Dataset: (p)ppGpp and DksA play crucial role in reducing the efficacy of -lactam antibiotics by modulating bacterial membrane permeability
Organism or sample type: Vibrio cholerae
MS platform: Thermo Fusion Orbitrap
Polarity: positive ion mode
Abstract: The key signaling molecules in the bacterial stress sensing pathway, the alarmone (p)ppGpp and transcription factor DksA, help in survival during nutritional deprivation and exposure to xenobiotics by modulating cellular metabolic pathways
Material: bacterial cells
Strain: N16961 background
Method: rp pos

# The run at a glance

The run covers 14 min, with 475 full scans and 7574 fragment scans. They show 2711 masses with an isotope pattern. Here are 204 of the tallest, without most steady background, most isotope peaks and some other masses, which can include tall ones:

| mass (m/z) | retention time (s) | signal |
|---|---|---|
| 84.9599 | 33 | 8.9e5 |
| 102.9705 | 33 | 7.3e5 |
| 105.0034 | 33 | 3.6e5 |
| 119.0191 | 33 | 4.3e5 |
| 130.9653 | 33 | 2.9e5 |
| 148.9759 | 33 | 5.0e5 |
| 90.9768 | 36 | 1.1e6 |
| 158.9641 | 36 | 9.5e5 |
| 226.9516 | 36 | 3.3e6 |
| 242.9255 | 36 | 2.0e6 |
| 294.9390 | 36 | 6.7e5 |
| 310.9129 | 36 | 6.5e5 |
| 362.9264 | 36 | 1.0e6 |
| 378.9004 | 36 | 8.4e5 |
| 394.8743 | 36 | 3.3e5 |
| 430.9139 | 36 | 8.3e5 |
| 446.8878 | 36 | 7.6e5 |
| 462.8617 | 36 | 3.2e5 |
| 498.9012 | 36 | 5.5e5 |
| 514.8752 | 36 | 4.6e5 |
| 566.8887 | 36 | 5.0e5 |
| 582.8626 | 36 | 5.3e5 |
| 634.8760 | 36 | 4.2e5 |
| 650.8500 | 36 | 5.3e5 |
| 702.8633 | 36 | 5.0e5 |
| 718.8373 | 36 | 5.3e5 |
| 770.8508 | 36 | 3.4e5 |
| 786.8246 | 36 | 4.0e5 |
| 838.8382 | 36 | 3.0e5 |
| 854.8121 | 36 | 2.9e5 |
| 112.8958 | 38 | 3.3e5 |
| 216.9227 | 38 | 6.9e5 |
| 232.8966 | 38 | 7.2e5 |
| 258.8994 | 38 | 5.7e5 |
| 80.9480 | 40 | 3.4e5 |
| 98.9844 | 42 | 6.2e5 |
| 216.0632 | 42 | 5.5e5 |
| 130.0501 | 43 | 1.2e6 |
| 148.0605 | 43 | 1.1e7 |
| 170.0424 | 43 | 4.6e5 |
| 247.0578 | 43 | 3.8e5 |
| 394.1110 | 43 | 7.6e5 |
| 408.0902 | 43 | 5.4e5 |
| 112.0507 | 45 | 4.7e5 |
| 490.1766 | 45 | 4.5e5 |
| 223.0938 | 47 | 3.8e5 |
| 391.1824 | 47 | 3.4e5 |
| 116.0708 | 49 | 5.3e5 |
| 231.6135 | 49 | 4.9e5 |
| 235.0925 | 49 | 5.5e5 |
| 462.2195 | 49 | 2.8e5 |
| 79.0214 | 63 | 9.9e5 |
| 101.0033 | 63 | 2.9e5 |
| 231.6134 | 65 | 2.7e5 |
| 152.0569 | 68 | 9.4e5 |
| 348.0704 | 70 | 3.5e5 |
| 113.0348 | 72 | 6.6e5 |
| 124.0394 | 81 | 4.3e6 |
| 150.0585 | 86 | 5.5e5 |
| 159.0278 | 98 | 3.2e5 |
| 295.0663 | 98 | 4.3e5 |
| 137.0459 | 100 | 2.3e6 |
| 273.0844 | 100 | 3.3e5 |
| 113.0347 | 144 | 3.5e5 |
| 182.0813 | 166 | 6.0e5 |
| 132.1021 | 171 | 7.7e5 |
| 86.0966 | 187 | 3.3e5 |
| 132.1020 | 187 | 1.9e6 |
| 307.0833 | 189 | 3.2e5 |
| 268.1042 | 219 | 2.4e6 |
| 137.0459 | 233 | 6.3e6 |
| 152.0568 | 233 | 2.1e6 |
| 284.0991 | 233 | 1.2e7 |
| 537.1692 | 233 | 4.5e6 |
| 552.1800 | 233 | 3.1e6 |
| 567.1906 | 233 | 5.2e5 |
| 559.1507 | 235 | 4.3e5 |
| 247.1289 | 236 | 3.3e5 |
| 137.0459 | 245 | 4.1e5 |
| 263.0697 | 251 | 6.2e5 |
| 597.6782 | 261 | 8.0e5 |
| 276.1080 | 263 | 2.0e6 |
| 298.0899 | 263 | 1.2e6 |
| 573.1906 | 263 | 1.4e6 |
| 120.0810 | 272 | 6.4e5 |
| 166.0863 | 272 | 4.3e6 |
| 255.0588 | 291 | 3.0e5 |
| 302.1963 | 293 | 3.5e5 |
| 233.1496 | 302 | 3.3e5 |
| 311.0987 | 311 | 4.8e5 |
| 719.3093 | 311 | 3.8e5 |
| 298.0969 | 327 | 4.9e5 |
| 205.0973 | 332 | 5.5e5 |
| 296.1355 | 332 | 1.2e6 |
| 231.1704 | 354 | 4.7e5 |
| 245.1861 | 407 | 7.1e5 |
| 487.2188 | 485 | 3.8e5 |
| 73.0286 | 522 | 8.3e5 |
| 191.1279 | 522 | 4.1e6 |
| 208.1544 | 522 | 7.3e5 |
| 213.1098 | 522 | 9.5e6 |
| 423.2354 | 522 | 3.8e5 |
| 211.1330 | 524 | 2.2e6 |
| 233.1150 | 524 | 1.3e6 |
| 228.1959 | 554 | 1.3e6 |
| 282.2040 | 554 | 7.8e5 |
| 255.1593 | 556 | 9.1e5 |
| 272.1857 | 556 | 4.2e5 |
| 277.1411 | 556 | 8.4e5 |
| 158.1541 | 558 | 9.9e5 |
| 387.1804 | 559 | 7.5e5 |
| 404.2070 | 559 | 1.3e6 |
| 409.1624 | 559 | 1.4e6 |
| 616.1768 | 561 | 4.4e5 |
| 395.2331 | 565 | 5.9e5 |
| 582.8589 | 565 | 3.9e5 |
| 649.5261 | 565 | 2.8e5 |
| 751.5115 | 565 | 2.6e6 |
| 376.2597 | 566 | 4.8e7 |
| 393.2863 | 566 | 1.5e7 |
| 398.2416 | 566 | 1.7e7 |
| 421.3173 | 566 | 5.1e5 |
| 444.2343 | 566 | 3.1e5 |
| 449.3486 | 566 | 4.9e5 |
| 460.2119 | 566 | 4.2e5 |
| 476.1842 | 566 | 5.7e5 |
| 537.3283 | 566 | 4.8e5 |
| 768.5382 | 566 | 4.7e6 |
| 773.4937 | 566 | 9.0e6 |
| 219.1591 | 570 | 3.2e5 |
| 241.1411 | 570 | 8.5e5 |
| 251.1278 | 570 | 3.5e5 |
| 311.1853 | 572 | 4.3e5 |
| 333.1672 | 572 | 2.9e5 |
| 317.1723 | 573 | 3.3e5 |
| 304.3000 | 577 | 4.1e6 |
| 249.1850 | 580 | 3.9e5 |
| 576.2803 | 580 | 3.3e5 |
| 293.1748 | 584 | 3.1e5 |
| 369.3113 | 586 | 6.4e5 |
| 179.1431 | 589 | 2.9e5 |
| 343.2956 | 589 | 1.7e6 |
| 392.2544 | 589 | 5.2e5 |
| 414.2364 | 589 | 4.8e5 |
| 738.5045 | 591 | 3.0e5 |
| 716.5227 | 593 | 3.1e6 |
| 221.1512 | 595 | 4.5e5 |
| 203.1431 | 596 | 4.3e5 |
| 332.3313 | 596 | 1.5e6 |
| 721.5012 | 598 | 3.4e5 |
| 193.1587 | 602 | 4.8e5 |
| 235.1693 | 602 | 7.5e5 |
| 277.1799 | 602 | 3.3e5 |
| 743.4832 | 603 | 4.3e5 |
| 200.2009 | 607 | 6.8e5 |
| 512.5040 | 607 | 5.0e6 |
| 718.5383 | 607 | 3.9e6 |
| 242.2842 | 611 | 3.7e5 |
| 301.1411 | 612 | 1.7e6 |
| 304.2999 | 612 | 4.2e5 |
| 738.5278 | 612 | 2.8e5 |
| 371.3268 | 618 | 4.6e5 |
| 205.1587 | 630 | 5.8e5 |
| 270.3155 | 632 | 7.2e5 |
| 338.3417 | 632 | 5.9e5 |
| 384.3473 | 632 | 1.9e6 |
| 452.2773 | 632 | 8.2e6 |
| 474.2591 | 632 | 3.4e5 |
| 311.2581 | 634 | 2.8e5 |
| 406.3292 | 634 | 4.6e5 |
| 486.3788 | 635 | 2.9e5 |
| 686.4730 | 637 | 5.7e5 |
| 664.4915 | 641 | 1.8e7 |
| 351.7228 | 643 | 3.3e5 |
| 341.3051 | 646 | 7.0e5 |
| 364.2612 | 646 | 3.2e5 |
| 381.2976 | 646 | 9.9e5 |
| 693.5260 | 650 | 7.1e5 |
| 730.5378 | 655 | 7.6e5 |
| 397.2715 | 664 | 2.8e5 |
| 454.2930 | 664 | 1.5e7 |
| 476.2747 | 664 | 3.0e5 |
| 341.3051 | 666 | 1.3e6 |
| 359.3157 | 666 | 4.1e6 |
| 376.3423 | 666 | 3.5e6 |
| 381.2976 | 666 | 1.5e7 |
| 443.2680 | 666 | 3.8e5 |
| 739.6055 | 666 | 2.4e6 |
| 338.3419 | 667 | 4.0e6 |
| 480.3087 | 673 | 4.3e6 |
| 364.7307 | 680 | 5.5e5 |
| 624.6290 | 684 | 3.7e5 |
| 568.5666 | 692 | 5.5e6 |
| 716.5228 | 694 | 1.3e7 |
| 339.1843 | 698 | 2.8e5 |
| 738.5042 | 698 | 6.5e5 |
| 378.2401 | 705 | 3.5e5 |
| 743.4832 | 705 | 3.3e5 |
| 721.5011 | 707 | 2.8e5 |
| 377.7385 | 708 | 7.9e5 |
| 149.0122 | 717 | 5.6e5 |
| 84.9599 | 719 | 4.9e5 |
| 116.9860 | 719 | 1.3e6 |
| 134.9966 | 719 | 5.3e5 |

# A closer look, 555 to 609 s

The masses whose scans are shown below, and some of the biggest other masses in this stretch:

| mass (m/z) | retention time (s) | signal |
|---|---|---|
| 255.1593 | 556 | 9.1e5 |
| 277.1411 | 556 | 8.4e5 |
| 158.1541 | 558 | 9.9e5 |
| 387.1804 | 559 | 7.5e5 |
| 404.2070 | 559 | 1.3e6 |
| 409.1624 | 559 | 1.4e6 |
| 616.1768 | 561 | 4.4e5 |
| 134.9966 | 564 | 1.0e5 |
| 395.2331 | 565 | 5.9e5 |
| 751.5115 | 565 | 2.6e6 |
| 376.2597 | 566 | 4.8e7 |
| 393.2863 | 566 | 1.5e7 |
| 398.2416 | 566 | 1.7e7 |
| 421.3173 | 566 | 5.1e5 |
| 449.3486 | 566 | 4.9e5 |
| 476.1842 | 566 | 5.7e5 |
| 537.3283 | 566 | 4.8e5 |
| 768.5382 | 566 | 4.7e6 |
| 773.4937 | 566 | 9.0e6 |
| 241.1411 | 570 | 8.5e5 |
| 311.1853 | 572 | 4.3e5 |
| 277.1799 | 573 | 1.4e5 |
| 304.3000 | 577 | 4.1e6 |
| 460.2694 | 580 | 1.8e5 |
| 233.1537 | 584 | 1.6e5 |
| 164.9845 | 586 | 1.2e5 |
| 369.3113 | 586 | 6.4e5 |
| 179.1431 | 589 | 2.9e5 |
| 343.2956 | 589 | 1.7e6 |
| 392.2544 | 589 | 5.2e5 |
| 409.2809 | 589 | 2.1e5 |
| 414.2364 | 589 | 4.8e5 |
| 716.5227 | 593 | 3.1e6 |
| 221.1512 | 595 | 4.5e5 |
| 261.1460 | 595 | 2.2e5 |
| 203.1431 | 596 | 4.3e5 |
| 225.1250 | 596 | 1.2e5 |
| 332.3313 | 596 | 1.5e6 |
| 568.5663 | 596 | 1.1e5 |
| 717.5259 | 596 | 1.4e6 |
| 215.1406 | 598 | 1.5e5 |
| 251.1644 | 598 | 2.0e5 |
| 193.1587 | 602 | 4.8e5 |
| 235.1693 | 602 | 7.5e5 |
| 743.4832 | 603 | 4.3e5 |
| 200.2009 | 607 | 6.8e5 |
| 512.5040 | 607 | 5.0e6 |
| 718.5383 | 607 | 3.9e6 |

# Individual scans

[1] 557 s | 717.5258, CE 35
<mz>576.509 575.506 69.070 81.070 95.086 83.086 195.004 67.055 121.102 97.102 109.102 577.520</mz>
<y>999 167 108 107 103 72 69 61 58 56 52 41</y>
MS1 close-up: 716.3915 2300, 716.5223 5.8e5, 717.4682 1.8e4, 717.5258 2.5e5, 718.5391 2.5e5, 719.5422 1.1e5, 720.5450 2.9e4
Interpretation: Ion formula probably C39H75NO8P+. What was isolated is the M+1 isotope of that ion.

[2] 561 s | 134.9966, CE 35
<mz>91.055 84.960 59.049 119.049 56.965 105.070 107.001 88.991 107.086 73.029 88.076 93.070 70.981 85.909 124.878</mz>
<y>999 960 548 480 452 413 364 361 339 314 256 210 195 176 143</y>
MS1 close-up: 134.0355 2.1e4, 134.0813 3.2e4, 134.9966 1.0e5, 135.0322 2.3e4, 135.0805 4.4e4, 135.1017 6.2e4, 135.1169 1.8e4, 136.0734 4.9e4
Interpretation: Reads as metal adduct ion. A better scan would help confirm this. The spectrum may be mixed.

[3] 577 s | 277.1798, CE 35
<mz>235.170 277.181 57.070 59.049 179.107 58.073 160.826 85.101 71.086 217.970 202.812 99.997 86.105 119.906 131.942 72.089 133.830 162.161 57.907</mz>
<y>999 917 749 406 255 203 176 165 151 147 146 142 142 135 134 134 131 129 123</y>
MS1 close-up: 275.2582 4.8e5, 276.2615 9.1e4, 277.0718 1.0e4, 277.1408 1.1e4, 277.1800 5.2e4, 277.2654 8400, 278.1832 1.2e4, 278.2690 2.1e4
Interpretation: Ion formula probably C17H25O3+.
Peak assignments:
  57.070 = C4H9+
  59.049 = C3H7O+
  71.086 = C5H11+
  85.101 = C6H13+
  179.107 = C11H15O2+ (loss of C6H10O)
  235.170 = C15H23O2+ (loss of C2H2O)
  277.181 = C17H25O3+ precursor

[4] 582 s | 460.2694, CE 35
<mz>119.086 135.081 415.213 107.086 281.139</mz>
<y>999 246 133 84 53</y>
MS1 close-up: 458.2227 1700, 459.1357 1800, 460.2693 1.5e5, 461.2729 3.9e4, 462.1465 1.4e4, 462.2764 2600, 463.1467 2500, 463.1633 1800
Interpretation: Level 4: C26H38NO6+.
Peak assignments:
  107.086 = C8H11+
  119.086 = C9H11+
  135.081 = C9H11O+
  281.139 = C15H21O5+
  415.213 = C24H31O6+ (loss of C2H7N)

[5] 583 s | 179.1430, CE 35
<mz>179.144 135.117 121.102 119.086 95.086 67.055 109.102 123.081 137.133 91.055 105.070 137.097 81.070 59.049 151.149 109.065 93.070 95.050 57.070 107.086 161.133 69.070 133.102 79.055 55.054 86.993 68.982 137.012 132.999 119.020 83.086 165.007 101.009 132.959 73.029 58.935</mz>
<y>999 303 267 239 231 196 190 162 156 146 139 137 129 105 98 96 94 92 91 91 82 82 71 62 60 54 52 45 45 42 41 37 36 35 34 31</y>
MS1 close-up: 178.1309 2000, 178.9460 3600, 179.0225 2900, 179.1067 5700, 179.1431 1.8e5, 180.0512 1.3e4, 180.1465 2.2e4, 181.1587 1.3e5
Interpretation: Ion formula C12H19O+; adduct and structure open.
Peak assignments:
  55.054 = C4H7+
  57.070 = C4H9+
  59.049 = C3H7O+
  67.055 = C5H7+
  69.070 = C5H9+
  79.055 = C6H7+
  81.070 = C6H9+ (loss of C6H10O)
  83.086 = C6H11+ (loss of C6H8O)
  91.055 = C7H7+ (loss of C5H12O)
  93.070 = C7H9+ (loss of C5H10O)
  95.050 = C6H7O+ (loss of C6H12)
  95.086 = C7H11+ (loss of C5H8O)
  105.070 = C8H9+ (loss of C4H10O)
  107.086 = C8H11+ (loss of C4H8O)
  109.065 = C7H9O+ (loss of C5H10)
  109.102 = C8H13+ (loss of C4H6O)
  119.086 = C9H11+ (loss of C3H8O)
  121.102 = C9H13+ (loss of C3H6O)
  123.081 = C8H11O+ (loss of C4H8)
  133.102 = C10H13+ (loss of C2H6O)
  135.117 = C10H15+ (loss of C2H4O)
  137.097 = C9H13O+ (loss of C3H6)
  137.133 = C10H17+ (loss of C2H2O)
  151.149 = C11H19+ (loss of CO)
  161.133 = C12H17+ (loss of H2O)
  179.144 = C12H19O+ precursor

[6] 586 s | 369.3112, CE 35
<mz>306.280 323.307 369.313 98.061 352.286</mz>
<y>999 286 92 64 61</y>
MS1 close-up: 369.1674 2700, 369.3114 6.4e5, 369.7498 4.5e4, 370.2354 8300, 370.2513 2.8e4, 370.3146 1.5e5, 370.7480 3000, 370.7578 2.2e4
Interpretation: Likely formula C21H40N2O3 ([M+H]+, ion C21H41N2O3+).
Peak assignments:
  98.061 = C5H8NO+
  306.280 = C20H36NO+ (loss of CH5NO2)
  323.307 = C20H39N2O+ (loss of CH2O2)
  352.286 = C21H38NO3+ (loss of NH3)
  369.313 = C21H41N2O3+ precursor

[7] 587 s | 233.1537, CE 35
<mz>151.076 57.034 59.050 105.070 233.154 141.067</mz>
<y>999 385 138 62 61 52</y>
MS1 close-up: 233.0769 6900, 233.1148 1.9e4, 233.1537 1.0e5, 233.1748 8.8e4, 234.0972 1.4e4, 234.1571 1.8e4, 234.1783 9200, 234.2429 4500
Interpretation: Ion formula C15H21O2+; adduct and structure open.
Peak assignments:
  57.034 = C3H5O+
  59.050 = C3H7O+
  105.070 = C8H9+
  151.076 = C9H11O2+ (loss of C6H10)
  233.154 = C15H21O2+ precursor

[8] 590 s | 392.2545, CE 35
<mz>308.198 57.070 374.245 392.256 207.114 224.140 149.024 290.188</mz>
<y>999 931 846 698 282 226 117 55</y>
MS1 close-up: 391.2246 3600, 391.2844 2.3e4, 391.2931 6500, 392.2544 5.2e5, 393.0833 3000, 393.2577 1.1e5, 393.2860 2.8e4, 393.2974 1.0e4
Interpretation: Ion formula probably C21H34N3O4+.
Peak assignments:
  57.070 = C4H9+
  149.024 = C8H5O3+
  207.114 = C11H15N2O2+
  224.140 = C11H18N3O2+
  290.188 = C16H24N3O2+
  308.198 = C16H26N3O3+ (loss of C5H8O)
  374.245 = C21H32N3O3+ (loss of H2O)
  392.256 = C21H34N3O4+ precursor

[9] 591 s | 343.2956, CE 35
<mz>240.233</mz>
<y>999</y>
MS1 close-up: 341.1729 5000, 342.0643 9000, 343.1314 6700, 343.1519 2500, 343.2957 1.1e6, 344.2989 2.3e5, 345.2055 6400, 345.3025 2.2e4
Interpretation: Level 2: Lauramidopropyl betaine | C19H38N2O3 | [M+H]+ | CCCCCCCCCCCC(=O)NCCC[N+](C)(C)CC(=O)[O-] Chain isomers are possible. Belongs to Organic acids and derivatives / Carboxylic acids and derivatives.
Peak assignments:
  240.233 = C15H30NO+

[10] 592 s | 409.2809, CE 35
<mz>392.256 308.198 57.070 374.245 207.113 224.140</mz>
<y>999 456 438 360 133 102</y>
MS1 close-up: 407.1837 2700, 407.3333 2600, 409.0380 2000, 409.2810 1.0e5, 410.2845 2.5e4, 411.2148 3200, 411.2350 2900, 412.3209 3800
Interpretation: Appears at about the same time as scan 8, and the two masses fit one molecule, C21H33N3O4, as [M+H]+ there and [M+NH4]+ here. That would make the ion C21H37N4O4+.
Structure candidates for C21H33N3O4 [M+NH4]+, most likely first:
  17% CC(C)(C)C(=O)Nc1cc(NC(=O)C(C)(C)C)c(O)c(NC(=O)C(C)(C)C)c1 (in silico)
  83% other
Peak assignments:
  57.070 = C4H9+
  207.113 = C11H15N2O2+
  224.140 = C11H18N3O2+
  308.198 = C16H26N3O3+
  374.245 = C21H32N3O3+ (loss of H2O + NH3)
  392.256 = C21H34N3O4+ (loss of NH3)

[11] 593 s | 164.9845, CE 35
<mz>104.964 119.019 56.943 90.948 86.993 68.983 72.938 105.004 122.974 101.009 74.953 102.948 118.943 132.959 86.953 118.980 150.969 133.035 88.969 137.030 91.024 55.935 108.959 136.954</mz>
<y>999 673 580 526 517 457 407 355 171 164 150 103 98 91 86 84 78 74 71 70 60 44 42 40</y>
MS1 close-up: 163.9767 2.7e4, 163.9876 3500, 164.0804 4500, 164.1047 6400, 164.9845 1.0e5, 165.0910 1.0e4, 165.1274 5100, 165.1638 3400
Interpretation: Reads as inorganic or metal-containing ion.

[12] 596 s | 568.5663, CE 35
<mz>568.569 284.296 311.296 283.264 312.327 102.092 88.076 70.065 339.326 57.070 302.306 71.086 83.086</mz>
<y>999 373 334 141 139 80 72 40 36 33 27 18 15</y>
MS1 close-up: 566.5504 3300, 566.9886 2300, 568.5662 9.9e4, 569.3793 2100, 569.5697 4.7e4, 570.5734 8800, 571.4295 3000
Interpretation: Ion formula C36H74NO3+; adduct and structure open. Likely class: Fatty Acyls.
Peak assignments:
  57.070 = C4H9+
  71.086 = C5H11+
  83.086 = C6H11+
  283.264 = C18H35O2+
  284.296 = C18H38NO+
  302.306 = C18H40NO2+
  311.296 = C20H39O2+
  312.327 = C20H42NO+
  568.569 = C36H74NO3+ precursor

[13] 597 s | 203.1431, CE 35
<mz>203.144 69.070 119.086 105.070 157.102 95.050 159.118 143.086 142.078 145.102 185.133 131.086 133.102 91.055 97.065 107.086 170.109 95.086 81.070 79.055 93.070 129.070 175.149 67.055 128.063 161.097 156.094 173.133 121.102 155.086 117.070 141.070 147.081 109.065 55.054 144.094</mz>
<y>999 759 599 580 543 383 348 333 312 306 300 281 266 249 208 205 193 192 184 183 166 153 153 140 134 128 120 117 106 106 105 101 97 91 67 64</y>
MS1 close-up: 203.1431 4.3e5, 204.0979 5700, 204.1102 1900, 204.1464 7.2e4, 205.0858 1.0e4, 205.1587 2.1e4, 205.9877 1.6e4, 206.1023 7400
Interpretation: Ion formula C14H19O+; adduct and structure open.
Peak assignments:
  55.054 = C4H7+
  67.055 = C5H7+
  69.070 = C5H9+
  79.055 = C6H7+
  81.070 = C6H9+
  91.055 = C7H7+
  93.070 = C7H9+
  95.050 = C6H7O+
  95.086 = C7H11+
  97.065 = C6H9O+
  105.070 = C8H9+ (loss of C6H10O)
  107.086 = C8H11+ (loss of C6H8O)
  109.065 = C7H9O+ (loss of C7H10)
  117.070 = C9H9+ (loss of C5H10O)
  119.086 = C9H11+ (loss of C5H8O)
  121.102 = C9H13+ (loss of C5H6O)
  128.063 = C10H8+•
  129.070 = C10H9+ (loss of C4H10O)
  131.086 = C10H11+ (loss of C4H8O)
  133.102 = C10H13+ (loss of C4H6O)
  141.070 = C11H9+
  142.078 = C11H10+•
  143.086 = C11H11+ (loss of C3H8O)
  145.102 = C11H13+ (loss of C3H6O)
  147.081 = C10H11O+ (loss of C4H8)
  155.086 = C12H11+
  156.094 = C12H12+•
  157.102 = C12H13+ (loss of C2H6O)
  159.118 = C12H15+ (loss of C2H4O)
  161.097 = C11H13O+ (loss of C3H6)
  170.109 = C13H14+•
  173.133 = C13H17+ (loss of CH2O)
  175.149 = C13H19+ (loss of CO)
  185.133 = C14H17+ (loss of H2O)
  203.144 = C14H19O+ precursor

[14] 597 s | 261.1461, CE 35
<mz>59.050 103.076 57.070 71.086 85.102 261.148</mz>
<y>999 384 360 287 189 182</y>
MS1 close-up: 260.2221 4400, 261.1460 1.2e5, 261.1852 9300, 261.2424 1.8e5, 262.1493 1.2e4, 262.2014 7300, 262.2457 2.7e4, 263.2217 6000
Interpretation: Ion formula C14H22NaO3+; adduct and structure open. This ion alone may not settle the call.
Peak assignments:
  57.070 = C4H9+
  59.050 = C3H7O+
  71.086 = C5H11+
  85.102 = C6H13+
  103.076 = C5H11O2+
  261.148 = C14H22NaO3+ precursor

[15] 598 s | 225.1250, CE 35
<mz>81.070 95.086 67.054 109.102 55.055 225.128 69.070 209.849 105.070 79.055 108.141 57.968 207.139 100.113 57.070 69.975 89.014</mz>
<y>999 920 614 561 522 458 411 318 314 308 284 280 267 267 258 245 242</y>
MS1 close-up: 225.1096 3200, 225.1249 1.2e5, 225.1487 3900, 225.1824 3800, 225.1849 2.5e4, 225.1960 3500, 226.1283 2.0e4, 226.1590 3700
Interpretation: Ion formula C14H18NaO+; adduct and structure open. This ion alone may not settle the call.
Peak assignments:
  55.055 = C4H7+
  57.070 = C4H9+
  67.054 = C5H7+
  69.070 = C5H9+
  79.055 = C6H7+
  81.070 = C6H9+
  95.086 = C7H11+
  105.070 = C8H9+
  109.102 = C8H13+
  225.128 = C14H18NaO+ precursor

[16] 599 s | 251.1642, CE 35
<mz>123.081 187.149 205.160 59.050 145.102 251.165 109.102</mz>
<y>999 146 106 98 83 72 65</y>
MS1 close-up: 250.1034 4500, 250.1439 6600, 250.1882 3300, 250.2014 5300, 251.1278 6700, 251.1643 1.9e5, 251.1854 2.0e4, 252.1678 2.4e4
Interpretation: Ion formula C15H23O3+; adduct and structure open.
Peak assignments:
  59.050 = C3H7O+
  109.102 = C8H13+
  123.081 = C8H11O+
  145.102 = C11H13+
  187.149 = C14H19+ (loss of CH2O2 + H2O)
  205.160 = C14H21O+ (loss of CH2O2)
  251.165 = C15H23O3+ precursor

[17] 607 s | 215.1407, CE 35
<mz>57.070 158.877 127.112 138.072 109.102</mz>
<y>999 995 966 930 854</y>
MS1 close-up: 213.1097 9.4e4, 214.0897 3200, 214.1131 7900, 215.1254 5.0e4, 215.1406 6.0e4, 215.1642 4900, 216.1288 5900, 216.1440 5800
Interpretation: Ion formula C13H20NaO+; adduct and structure open. This ion alone may not settle the call.
Peak assignments:
  57.070 = C4H9+
  109.102 = C8H13+
  127.112 = C8H15O+ (loss of C5H5Na)

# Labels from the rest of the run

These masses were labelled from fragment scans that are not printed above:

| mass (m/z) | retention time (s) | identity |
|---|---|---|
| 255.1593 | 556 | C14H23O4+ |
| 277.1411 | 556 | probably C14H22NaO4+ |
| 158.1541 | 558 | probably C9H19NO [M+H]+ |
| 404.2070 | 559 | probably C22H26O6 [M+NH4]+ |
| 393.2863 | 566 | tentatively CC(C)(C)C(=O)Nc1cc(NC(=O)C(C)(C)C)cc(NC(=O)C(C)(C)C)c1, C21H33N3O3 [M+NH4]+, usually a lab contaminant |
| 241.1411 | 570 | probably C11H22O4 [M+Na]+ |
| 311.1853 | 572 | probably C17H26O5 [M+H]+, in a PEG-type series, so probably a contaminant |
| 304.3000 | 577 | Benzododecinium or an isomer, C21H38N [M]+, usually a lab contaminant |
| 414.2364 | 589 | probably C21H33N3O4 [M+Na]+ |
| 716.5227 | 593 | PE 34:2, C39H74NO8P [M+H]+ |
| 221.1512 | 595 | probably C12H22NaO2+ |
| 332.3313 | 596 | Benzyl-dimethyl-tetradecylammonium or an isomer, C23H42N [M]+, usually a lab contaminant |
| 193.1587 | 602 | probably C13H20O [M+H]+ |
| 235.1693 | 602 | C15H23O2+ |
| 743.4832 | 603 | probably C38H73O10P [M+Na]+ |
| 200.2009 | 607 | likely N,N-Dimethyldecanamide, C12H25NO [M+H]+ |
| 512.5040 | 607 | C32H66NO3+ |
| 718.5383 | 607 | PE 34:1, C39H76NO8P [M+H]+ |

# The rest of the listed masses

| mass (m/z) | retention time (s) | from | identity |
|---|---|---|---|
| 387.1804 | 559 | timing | probably [M+H]+ of the molecule that gives 404.2070 (C22H26O6) |
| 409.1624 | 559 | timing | probably [M+Na]+ of the molecule that gives 404.2070 (C22H26O6) |
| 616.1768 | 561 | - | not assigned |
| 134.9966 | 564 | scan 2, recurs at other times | probably a metal adduct ion (perhaps background, or a peak's tail) |
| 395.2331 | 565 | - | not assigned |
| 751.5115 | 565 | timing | probably [2M+H]+ of the molecule that gives 393.2863 (C21H33N3O3), usually a lab contaminant |
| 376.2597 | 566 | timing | probably [M+H]+ of the molecule that gives 393.2863 (C21H33N3O3), usually a lab contaminant |
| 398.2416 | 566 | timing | probably [M+Na]+ of the molecule that gives 393.2863 (C21H33N3O3), usually a lab contaminant |
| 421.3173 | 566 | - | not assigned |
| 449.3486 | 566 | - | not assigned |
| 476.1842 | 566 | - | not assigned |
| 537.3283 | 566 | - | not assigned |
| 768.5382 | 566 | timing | probably [2M+NH4]+ of the molecule that gives 393.2863 (C21H33N3O3), usually a lab contaminant |
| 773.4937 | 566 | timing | probably [2M+Na]+ of the molecule that gives 393.2863 (C21H33N3O3), usually a lab contaminant |
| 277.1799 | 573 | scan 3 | tentatively C17H25O3+ |
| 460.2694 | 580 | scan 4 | C26H38NO6+ |
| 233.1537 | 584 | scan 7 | C15H21O2+ |
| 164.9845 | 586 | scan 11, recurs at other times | probably an inorganic or metal-containing ion (perhaps background, or a peak's tail) |
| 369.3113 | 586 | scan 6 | probably C21H40N2O3 [M+H]+ |
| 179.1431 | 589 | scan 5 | C12H19O+ |
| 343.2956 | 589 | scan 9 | putatively Lauramidopropyl betaine or an isomer, C19H38N2O3 [M+H]+, usually a lab contaminant |
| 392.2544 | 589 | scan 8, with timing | probably [M+H]+ of the molecule that gives 414.2364 (C21H33N3O4) |
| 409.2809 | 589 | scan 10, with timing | probably [M+NH4]+ of the molecule that gives 414.2364 (C21H33N3O4) |
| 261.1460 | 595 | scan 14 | probably C14H22NaO3+ |
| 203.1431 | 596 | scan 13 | C14H19O+ |
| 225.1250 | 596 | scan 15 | probably C14H18NaO+ |
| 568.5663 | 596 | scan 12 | C36H74NO3+ |
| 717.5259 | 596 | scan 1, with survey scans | probably an isotope peak of 716.5227 |
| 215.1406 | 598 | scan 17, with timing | probably [M+Na]+ of the molecule that gives 193.1587 (C13H20O) |
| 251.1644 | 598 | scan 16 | C15H23O3+ |

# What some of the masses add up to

- At 559 s, 3 masses probably come from one molecule, C22H26O6: 404.2070 [M+NH4]+, 387.1804 [M+H]+ and 409.1624 [M+Na]+.
- At 566 s, 6 masses probably come from one molecule, tentatively CC(C)(C)C(=O)Nc1cc(NC(=O)C(C)(C)C)cc(NC(=O)C(C)(C)C)c1 (C21H33N3O3), usually a lab contaminant: 393.2863 [M+NH4]+, 376.2597 [M+H]+, 398.2416 [M+Na]+, 751.5115 [2M+H]+, 773.4937 [2M+Na]+ and 768.5382 [2M+NH4]+.
- At 589 s, 3 masses probably come from one molecule, C21H33N3O4: 414.2364 [M+Na]+, 392.2544 [M+H]+ and 409.2809 [M+NH4]+.
- At 602 s, 2 masses probably come from one molecule, C13H20O: 193.1587 [M+H]+ and 215.1406 [M+Na]+.